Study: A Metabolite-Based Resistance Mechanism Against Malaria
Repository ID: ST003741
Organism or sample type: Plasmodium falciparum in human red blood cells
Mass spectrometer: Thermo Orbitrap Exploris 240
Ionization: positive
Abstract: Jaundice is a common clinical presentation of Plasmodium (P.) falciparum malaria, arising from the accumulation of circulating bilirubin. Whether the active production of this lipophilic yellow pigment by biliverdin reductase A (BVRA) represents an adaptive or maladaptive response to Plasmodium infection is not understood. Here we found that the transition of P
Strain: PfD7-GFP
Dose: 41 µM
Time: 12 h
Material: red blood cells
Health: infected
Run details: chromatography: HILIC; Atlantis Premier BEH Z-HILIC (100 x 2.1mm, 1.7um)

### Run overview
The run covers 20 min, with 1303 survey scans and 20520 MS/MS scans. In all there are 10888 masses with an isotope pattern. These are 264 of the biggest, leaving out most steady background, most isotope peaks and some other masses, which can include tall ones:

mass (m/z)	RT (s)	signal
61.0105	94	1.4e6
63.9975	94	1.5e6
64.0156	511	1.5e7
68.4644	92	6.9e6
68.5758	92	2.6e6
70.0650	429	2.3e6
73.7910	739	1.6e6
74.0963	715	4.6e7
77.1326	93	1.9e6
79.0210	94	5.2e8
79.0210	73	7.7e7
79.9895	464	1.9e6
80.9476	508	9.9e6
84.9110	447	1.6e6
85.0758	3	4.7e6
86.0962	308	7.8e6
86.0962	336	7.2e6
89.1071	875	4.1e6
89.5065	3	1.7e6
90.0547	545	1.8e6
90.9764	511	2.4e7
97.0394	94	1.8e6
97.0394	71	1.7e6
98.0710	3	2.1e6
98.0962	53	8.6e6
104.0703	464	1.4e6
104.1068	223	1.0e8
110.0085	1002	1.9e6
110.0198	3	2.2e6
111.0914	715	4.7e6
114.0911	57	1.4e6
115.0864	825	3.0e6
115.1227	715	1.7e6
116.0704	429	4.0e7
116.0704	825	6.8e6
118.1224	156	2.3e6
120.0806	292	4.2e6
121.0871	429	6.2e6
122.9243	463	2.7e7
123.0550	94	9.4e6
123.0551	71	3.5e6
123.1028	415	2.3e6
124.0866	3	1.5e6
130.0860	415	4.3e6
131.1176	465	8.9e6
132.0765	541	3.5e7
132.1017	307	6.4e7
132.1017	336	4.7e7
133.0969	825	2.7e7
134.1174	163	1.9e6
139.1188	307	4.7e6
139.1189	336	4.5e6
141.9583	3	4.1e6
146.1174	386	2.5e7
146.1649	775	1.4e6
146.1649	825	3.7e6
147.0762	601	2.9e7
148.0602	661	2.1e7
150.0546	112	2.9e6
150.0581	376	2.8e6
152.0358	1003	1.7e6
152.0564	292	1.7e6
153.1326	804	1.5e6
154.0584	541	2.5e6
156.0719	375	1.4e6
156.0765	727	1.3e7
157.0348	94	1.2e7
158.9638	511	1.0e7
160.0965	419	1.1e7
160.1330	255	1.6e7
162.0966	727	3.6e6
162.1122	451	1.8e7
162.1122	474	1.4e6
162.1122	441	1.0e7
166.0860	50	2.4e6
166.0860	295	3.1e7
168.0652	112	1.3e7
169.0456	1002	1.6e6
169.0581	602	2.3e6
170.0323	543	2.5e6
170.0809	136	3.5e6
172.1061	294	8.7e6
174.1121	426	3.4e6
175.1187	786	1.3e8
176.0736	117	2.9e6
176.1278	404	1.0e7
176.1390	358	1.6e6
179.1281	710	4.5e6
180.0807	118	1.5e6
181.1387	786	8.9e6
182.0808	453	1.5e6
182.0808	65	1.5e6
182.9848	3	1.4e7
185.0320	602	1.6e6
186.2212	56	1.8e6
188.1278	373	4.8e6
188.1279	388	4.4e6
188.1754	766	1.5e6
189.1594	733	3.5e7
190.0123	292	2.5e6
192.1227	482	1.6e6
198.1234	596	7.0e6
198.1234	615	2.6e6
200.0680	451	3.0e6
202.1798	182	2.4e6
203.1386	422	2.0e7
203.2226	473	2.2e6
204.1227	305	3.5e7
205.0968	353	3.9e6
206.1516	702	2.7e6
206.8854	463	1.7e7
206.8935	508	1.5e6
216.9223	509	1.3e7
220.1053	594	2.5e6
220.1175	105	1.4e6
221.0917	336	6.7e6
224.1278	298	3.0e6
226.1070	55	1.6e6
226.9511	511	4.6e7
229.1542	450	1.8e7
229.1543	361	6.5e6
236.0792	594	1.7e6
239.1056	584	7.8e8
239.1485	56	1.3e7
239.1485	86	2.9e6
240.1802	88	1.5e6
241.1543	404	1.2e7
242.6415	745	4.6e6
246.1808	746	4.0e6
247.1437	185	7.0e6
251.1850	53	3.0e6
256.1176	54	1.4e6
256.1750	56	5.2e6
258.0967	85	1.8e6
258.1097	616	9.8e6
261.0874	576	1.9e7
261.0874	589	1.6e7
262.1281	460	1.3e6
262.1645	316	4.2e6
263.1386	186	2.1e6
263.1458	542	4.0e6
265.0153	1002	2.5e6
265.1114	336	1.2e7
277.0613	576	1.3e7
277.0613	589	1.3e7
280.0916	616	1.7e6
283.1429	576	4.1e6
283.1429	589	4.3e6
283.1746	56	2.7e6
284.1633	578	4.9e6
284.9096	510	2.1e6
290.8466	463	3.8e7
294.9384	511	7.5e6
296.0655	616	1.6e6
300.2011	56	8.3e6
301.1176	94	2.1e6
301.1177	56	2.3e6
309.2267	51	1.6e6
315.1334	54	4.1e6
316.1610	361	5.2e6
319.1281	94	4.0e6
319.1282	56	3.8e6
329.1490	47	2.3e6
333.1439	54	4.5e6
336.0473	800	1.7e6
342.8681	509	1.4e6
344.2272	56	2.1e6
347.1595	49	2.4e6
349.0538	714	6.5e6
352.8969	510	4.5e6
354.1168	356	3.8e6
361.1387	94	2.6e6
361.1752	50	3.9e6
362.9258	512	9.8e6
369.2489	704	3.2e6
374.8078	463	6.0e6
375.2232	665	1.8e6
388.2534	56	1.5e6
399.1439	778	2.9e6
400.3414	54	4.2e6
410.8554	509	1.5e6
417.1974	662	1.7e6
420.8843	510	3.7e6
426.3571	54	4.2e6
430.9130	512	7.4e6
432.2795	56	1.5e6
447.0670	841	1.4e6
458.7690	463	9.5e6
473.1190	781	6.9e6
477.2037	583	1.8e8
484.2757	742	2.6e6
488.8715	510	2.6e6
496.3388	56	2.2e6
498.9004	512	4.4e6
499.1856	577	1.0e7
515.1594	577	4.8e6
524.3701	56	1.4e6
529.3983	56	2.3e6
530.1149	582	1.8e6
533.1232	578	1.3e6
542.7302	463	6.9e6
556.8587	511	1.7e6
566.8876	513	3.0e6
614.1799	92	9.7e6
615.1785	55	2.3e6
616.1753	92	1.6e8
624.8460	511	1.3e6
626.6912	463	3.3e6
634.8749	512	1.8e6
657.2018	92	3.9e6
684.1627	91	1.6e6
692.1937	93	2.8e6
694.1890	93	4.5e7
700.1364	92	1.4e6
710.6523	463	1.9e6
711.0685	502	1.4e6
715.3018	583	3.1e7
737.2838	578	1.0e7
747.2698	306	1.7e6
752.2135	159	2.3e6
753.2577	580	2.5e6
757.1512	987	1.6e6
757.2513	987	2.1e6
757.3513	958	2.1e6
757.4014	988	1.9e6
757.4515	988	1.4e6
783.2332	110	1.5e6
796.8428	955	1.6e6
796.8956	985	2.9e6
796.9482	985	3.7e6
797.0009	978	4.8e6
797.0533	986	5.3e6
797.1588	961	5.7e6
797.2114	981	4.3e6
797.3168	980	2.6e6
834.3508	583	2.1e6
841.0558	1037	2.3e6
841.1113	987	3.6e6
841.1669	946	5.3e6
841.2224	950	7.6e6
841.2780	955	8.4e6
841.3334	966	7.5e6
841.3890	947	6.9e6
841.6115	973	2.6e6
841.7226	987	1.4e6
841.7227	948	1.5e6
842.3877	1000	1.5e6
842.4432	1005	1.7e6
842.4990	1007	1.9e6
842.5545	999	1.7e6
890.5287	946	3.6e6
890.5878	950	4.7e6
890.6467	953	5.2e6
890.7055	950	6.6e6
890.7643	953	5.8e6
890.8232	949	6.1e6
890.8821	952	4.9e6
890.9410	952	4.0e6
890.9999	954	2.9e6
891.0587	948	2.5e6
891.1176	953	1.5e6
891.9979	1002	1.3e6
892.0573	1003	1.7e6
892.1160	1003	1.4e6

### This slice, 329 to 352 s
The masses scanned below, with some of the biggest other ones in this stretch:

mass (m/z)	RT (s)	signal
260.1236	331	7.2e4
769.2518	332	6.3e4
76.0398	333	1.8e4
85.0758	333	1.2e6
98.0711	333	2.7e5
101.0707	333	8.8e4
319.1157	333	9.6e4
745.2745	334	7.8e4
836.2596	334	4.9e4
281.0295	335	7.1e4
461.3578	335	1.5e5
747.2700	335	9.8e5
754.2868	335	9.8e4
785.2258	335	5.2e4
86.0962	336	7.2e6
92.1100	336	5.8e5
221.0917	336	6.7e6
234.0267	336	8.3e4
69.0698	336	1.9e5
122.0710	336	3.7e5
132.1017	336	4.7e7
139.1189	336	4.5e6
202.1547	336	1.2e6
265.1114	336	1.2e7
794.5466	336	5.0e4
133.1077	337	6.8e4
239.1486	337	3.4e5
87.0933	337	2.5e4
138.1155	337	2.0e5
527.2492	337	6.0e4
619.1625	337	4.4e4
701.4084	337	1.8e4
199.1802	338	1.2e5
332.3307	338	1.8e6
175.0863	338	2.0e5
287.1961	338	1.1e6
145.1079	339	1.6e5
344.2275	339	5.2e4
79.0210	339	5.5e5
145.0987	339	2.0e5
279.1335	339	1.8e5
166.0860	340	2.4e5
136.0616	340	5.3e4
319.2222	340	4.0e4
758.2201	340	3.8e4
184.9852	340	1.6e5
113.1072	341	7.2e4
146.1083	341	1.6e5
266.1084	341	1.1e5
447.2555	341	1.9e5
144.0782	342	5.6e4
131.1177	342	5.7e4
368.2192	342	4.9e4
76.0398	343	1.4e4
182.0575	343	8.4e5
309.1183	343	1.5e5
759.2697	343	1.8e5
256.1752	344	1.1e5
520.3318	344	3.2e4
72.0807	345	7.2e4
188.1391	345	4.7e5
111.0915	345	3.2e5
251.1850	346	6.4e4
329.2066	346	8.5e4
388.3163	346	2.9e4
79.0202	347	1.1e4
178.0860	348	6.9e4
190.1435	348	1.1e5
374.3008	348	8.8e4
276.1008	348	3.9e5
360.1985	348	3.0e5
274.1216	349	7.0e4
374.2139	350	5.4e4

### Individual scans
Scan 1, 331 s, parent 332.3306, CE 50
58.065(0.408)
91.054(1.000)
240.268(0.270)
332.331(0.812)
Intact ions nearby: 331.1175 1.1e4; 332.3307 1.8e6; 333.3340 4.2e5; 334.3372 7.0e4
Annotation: [M]+ of C23H42N: Benzyl-dimethyl-tetradecylammonium, CCCCCCCCCCCCCC[N+](C)(C)Cc1ccccc1, or an isomer much like it. Confidence 0.97. Class: Benzene and substituted derivatives.
Peak assignments:
58.065 C3H8N+
91.054 C7H7+
240.268 C16H34N+
332.331 precursor

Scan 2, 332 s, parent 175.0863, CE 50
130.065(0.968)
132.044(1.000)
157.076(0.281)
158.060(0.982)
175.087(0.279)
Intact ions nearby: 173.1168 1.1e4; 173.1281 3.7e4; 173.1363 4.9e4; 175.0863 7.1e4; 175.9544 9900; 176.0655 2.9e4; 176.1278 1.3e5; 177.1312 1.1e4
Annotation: Ion formula C10H11N2O+; adduct and structure open. May be an in-source fragment. Confidence 0.99.
Peak assignments:
130.065 C9H8N+
132.044 C8H6NO+
157.076 C10H9N2+
158.060 C10H8NO+
175.087 precursor

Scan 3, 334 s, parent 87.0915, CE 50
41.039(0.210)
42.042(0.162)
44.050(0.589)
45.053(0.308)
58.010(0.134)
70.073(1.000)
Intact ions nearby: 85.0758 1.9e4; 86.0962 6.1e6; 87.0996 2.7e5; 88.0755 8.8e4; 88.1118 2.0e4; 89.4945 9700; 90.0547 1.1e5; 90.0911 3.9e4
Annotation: The ion at 44.050 would be the monomer if this is a proton-bound dimer. Small ions: 44.050 C2H6N+, 41.039 C3H5+. No confident formula. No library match. The spectrum may be mixed.

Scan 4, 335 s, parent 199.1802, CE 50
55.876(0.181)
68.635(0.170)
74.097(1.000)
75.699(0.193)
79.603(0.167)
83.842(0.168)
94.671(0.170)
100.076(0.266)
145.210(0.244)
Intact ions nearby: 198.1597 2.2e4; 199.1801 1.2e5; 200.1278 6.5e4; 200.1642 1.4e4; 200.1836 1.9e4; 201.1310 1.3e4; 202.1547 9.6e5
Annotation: Likely formula C11H22N2O ([M+H]+, ion C11H23N2O+). Some main peaks are unassigned, so the spectrum may be mixed.

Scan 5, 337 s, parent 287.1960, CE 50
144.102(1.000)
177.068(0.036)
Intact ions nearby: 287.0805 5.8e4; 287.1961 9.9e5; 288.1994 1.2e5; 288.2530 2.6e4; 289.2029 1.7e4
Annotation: Ion formula C14H27N2O4+; adduct and structure open. Confidence 0.95. Class: Carboxylic acids and derivatives.
Peak assignments:
144.102 C7H14NO2+

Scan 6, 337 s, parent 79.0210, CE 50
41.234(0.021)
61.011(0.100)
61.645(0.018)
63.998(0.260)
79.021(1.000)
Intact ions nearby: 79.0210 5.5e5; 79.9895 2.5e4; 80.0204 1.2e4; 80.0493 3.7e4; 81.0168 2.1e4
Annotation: Dimethyl sulfoxide, C[S+](C)[O-]; C2H6OS, [M+H]+. No standard was run. Confidence 0.90.
Peak assignments:
61.011 C2H5S+
79.021 precursor
Chance of each structure for C2H6OS [M+H]+:
Dimethyl sulfoxide, C[S+](C)[O-] 90%
none of these 10%

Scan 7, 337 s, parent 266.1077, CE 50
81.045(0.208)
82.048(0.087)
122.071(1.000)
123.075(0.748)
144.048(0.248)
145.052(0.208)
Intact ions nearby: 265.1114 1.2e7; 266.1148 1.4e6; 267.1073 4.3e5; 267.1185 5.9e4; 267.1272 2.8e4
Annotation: Small ions: 122.071 C6H8N3+, 81.045 C4H5N2+. No confident formula. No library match. The spectrum may be mixed.

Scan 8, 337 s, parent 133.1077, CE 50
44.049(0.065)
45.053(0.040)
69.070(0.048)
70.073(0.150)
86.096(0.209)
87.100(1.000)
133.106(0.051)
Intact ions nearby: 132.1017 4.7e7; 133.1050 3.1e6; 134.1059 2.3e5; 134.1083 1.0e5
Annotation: Small ions: 86.096 C5H12N+, 44.049 C2H6N+. Commonly read as 86.096 (leucine or isoleucine immonium), though other structures fit. No confident formula. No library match.

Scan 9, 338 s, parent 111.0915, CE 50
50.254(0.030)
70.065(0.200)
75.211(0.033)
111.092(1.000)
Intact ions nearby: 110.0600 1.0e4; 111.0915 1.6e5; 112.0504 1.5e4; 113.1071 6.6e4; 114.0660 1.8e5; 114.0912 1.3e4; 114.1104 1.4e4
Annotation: Ion formula C6H11N2+; adduct and structure open. A better scan would help confirm this. Confidence 0.97.
Peak assignments:
70.065 C4H8N+
111.092 precursor

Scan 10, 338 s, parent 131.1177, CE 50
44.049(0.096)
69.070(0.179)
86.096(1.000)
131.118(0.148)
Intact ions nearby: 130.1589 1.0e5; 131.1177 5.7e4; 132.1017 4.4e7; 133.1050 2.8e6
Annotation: Neutral losses: CH3NO to 86.096. Small ions: 86.096 C5H12N+, 69.070 C5H9+, 44.049 C2H6N+. Commonly read as 86.096 (leucine or isoleucine immonium), though other structures fit. No confident formula. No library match.

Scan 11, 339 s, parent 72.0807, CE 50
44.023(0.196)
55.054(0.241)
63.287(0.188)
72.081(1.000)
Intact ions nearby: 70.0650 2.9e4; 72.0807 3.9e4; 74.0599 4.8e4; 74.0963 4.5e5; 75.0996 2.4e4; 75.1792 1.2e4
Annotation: Ion formula C4H10N+; adduct and structure open. A better scan would help confirm this.

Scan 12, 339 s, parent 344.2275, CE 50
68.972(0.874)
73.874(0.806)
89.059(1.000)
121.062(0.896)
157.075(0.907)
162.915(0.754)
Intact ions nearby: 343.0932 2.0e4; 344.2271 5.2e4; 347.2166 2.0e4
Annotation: Tentatively heptaethylene glycol, OCCOCCOCCOCCOCCOCCOCCO (C14H30O8, [M+NH4]+). Some main peaks are unassigned, so the spectrum may be mixed.

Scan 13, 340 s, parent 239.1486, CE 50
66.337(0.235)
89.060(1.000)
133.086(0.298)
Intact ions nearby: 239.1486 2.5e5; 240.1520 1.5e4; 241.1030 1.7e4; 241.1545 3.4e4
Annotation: Tentatively pentaethylene glycol, OCCOCCOCCOCCOCCO (C10H22O6, [M+H]+). A better scan would help confirm this. Confidence 0.55.
Peak assignments:
89.060 C4H9O2+
133.086 C6H13O3+
Chance of each structure for C10H22O6 [M+H]+:
pentaethylene glycol, OCCOCCOCCOCCOCCO 55%
none of these 45%

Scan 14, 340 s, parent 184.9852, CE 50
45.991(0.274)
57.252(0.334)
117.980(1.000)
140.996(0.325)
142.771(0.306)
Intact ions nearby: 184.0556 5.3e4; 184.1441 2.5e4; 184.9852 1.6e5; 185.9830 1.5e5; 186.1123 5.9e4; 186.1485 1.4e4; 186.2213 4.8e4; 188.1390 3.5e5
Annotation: Reads as inorganic or metal-containing ion. A better scan would help confirm this. Confidence 0.78.

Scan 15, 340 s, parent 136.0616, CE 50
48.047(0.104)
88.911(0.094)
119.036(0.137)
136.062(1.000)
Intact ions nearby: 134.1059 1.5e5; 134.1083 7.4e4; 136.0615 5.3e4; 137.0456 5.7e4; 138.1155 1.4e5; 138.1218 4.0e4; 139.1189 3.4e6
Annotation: Ion formula C5H6N5+; adduct and structure open.

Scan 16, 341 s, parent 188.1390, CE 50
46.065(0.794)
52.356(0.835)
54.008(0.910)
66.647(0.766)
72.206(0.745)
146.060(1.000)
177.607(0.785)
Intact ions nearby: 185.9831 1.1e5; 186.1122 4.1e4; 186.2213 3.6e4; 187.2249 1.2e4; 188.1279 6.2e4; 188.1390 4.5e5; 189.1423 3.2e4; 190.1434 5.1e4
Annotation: Best ion formula, uncertain: C8H18N3O2+. Some main peaks are unassigned, so the spectrum may be mixed.

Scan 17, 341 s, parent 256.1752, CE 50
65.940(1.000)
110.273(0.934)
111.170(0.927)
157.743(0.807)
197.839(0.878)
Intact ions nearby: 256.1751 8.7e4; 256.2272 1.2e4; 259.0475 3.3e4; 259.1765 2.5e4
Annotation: Best ion formula, uncertain: C10H26NO6+. This ion alone may not settle the call. Some main peaks are unassigned, so the spectrum may be mixed.

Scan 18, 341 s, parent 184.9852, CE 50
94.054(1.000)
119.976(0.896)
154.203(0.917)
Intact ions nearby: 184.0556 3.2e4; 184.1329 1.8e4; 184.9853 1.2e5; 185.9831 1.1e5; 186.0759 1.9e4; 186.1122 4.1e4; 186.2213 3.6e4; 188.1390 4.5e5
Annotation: Reads as inorganic or metal-containing ion. A better scan would help confirm this. Confidence 0.78.

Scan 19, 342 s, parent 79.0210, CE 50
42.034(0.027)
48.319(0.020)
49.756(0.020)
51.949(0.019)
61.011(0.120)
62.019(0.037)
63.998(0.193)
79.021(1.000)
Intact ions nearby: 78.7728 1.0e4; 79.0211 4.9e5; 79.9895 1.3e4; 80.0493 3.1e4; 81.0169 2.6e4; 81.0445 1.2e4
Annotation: [M+H]+ of C2H6OS, probably Dimethyl sulfoxide, C[S+](C)[O-]. Confidence 0.89.
Peak assignments:
61.011 C2H5S+
79.021 precursor
Chance of each structure for C2H6OS [M+H]+:
Dimethyl sulfoxide, C[S+](C)[O-] 89%
none of these 11%

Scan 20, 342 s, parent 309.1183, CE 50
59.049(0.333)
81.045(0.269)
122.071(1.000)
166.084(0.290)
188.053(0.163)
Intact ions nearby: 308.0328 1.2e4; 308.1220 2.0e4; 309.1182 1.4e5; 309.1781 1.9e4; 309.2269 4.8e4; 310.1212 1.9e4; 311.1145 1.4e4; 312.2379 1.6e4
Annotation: Small ions: 122.071 C6H8N3+, 81.045 C4H5N2+, 59.049 C3H7O+. No confident formula. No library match.

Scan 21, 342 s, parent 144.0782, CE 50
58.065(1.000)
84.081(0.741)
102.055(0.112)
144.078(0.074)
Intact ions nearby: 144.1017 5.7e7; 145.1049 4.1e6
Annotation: Best ion formula, uncertain: C8H11NNa+. This ion alone may not settle the call. Confidence 0.74. The spectrum may be mixed.
Peak assignments:
58.065 C3H8N+
84.081 C5H10N+
144.078 precursor

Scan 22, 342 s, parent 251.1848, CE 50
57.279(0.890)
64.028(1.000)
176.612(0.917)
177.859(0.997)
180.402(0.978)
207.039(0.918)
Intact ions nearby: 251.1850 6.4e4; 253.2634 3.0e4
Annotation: Best ion formula, uncertain: C12H27O5+. A better scan would help confirm this. Some main peaks are unassigned, so the spectrum may be mixed.

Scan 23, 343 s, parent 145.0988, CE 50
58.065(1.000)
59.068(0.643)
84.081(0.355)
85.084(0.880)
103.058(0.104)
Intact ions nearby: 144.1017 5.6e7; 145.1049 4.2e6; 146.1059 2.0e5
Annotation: Small ions: 84.081 C5H10N+, 58.065 C3H8N+. Commonly read as 84.081 (lysine or pipecolate immonium), though other structures fit. No confident formula. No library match. The spectrum may be mixed.

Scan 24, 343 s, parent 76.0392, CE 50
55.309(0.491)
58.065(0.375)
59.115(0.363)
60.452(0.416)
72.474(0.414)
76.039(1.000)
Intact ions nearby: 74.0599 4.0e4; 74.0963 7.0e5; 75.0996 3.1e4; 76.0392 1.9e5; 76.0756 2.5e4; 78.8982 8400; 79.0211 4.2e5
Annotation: Ion formula C2H6NO2+; adduct and structure open. A better scan would help confirm this. Some main peaks are unassigned, so the spectrum may be mixed.

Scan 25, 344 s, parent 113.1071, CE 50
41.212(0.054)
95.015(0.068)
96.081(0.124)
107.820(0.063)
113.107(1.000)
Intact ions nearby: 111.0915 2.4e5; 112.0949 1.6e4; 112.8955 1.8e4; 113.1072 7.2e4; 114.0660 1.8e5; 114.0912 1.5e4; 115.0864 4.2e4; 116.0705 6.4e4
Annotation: Ion formula C6H13N2+; adduct and structure open. A better scan would help confirm this.

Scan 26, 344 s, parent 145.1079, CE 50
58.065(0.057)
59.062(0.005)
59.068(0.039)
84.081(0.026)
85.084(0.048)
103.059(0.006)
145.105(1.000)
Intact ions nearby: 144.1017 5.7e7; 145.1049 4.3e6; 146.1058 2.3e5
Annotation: Small ions: 84.081 C5H10N+, 58.065 C3H8N+. Commonly read as 84.081 (lysine or pipecolate immonium), though other structures fit. No confident formula. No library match.

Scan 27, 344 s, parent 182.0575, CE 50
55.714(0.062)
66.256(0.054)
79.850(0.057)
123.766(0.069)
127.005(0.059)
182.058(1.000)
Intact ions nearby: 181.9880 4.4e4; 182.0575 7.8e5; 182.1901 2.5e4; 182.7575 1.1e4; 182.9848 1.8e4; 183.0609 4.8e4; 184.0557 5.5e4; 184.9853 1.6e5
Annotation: Ion formula C5H13NO4P+; adduct and structure open. A better scan would help confirm this.

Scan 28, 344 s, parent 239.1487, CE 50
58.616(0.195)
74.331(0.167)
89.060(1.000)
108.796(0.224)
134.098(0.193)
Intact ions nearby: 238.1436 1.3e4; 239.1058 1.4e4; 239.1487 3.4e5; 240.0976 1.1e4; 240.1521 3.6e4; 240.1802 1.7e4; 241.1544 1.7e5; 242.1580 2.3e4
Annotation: Tentatively pentaethylene glycol, OCCOCCOCCOCCOCCO (C10H22O6, [M+H]+). A better scan would help confirm this. Confidence 0.55.
Peak assignments:
89.060 C4H9O2+
Chance of each structure for C10H22O6 [M+H]+:
pentaethylene glycol, OCCOCCOCCOCCOCCO 55%
none of these 45%

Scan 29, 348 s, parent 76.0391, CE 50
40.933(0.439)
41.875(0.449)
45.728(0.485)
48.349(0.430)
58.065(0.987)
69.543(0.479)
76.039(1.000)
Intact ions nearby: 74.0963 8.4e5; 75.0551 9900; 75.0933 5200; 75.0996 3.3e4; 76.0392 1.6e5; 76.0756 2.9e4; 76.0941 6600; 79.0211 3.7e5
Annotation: Ion formula C2H6NO2+; adduct and structure open. A better scan would help confirm this. Some main peaks are unassigned, so the spectrum may be mixed.

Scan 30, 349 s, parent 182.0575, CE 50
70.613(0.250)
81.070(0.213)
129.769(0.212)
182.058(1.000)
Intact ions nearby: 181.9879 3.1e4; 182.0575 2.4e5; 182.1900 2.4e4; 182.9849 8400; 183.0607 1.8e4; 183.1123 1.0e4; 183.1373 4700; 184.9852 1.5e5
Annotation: Ion formula C5H13NO4P+; adduct and structure open. A better scan would help confirm this.

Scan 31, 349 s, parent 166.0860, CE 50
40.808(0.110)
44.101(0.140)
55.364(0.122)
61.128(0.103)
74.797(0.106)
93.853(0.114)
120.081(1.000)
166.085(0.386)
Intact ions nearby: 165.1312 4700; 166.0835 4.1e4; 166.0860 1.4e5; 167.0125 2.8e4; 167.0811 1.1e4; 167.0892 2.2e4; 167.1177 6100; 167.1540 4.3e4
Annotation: Likely formula C9H11NO2 ([M+H]+, ion C9H12NO2+). A better scan would help confirm this. Confidence 0.80.
Peak assignments:
120.081 C8H10N+
166.085 precursor
Chance of each structure for C9H11NO2 [M+H]+:
Phenylalanine, NC(Cc1ccccc1)C(=O)O 13%
none of these 87%

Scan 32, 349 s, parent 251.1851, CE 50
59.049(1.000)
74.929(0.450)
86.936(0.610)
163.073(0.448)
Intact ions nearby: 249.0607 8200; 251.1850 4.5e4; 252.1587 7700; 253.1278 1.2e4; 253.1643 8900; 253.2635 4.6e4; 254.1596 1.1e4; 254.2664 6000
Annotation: Ion formula C12H27O5+; adduct and structure open. A better scan would help confirm this. Some main peaks are unassigned, so the spectrum may be mixed.

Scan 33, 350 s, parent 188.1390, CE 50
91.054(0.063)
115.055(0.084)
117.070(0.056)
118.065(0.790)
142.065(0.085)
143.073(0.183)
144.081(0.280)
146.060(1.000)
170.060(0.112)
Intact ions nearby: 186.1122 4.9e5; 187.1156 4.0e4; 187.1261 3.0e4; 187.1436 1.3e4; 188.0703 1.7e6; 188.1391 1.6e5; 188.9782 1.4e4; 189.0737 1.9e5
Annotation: No confident formula. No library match. The spectrum may be mixed.

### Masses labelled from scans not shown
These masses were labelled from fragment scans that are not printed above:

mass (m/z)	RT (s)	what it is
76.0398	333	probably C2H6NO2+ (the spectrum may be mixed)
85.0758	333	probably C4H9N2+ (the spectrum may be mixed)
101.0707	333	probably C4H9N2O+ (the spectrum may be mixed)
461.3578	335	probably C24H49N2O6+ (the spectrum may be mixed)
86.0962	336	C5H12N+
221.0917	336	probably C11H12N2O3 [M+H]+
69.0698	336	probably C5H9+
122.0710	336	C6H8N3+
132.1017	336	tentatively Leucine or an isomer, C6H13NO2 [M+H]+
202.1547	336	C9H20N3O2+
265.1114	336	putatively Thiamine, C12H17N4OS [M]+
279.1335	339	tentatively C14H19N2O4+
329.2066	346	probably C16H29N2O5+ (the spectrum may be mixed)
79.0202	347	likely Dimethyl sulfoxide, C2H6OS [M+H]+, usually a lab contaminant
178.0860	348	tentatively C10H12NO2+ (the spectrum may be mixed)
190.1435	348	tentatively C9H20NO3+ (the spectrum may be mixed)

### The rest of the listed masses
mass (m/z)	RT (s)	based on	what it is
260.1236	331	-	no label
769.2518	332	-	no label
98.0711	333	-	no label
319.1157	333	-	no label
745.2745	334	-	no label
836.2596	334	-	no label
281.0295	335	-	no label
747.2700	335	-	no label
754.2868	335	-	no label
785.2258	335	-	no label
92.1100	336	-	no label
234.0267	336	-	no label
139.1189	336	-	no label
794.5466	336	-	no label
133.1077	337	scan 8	no label
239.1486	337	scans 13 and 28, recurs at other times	tentatively pentaethylene glycol, C10H22O6 [M+H]+, usually a lab contaminant (perhaps background, or a peak's tail)
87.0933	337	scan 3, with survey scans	probably an isotope peak of 86.0962
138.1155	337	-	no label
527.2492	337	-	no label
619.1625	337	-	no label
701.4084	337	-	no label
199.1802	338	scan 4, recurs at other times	probably C11H22N2O [M+H]+ (the spectrum may be mixed) (perhaps background, or a peak's tail)
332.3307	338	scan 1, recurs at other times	Benzyl-dimethyl-tetradecylammonium or an isomer, C23H42N [M]+, usually a lab contaminant (perhaps background, or a peak's tail)
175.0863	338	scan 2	C10H11N2O+
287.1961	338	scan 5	C14H27N2O4+
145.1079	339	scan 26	no label
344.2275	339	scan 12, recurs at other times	tentatively heptaethylene glycol, C14H30O8 [M+NH4]+ (the spectrum may be mixed), usually a lab contaminant (perhaps background, or a peak's tail)
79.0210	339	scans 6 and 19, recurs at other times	Dimethyl sulfoxide, C2H6OS [M+H]+, usually a lab contaminant (perhaps background, or a peak's tail)
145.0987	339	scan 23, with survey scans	probably an isotope peak of 144.1017
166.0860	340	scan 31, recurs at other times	probably C9H11NO2 [M+H]+ (perhaps background, or a peak's tail)
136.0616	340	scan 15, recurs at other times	probably C5H6N5+ (perhaps background, or a peak's tail)
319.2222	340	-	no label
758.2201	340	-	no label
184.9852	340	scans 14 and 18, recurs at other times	probably an inorganic or metal-containing ion (perhaps background, or a peak's tail)
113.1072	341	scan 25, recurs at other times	probably C6H13N2+ (perhaps background, or a peak's tail)
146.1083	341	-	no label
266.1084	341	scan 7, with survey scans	probably an isotope peak of 265.1114
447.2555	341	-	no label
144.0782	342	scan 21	tentatively C8H11NNa+ (the spectrum may be mixed)
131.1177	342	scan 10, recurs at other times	no label (perhaps background, or a peak's tail)
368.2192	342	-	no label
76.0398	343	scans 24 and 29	probably C2H6NO2+ (the spectrum may be mixed)
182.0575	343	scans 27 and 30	probably C5H13NO4P+
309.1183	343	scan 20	no label
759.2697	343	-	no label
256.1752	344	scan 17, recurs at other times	tentatively C10H26NO6+ (the spectrum may be mixed) (perhaps background, or a peak's tail)
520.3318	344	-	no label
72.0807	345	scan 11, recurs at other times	probably C4H10N+ (perhaps background, or a peak's tail)
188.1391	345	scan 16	tentatively C8H18N3O2+ (the spectrum may be mixed)
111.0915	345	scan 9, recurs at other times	probably C6H11N2+ (perhaps background, or a peak's tail)
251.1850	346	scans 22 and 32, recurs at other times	tentatively C12H27O5+ (the spectrum may be mixed) (perhaps background, or a peak's tail)
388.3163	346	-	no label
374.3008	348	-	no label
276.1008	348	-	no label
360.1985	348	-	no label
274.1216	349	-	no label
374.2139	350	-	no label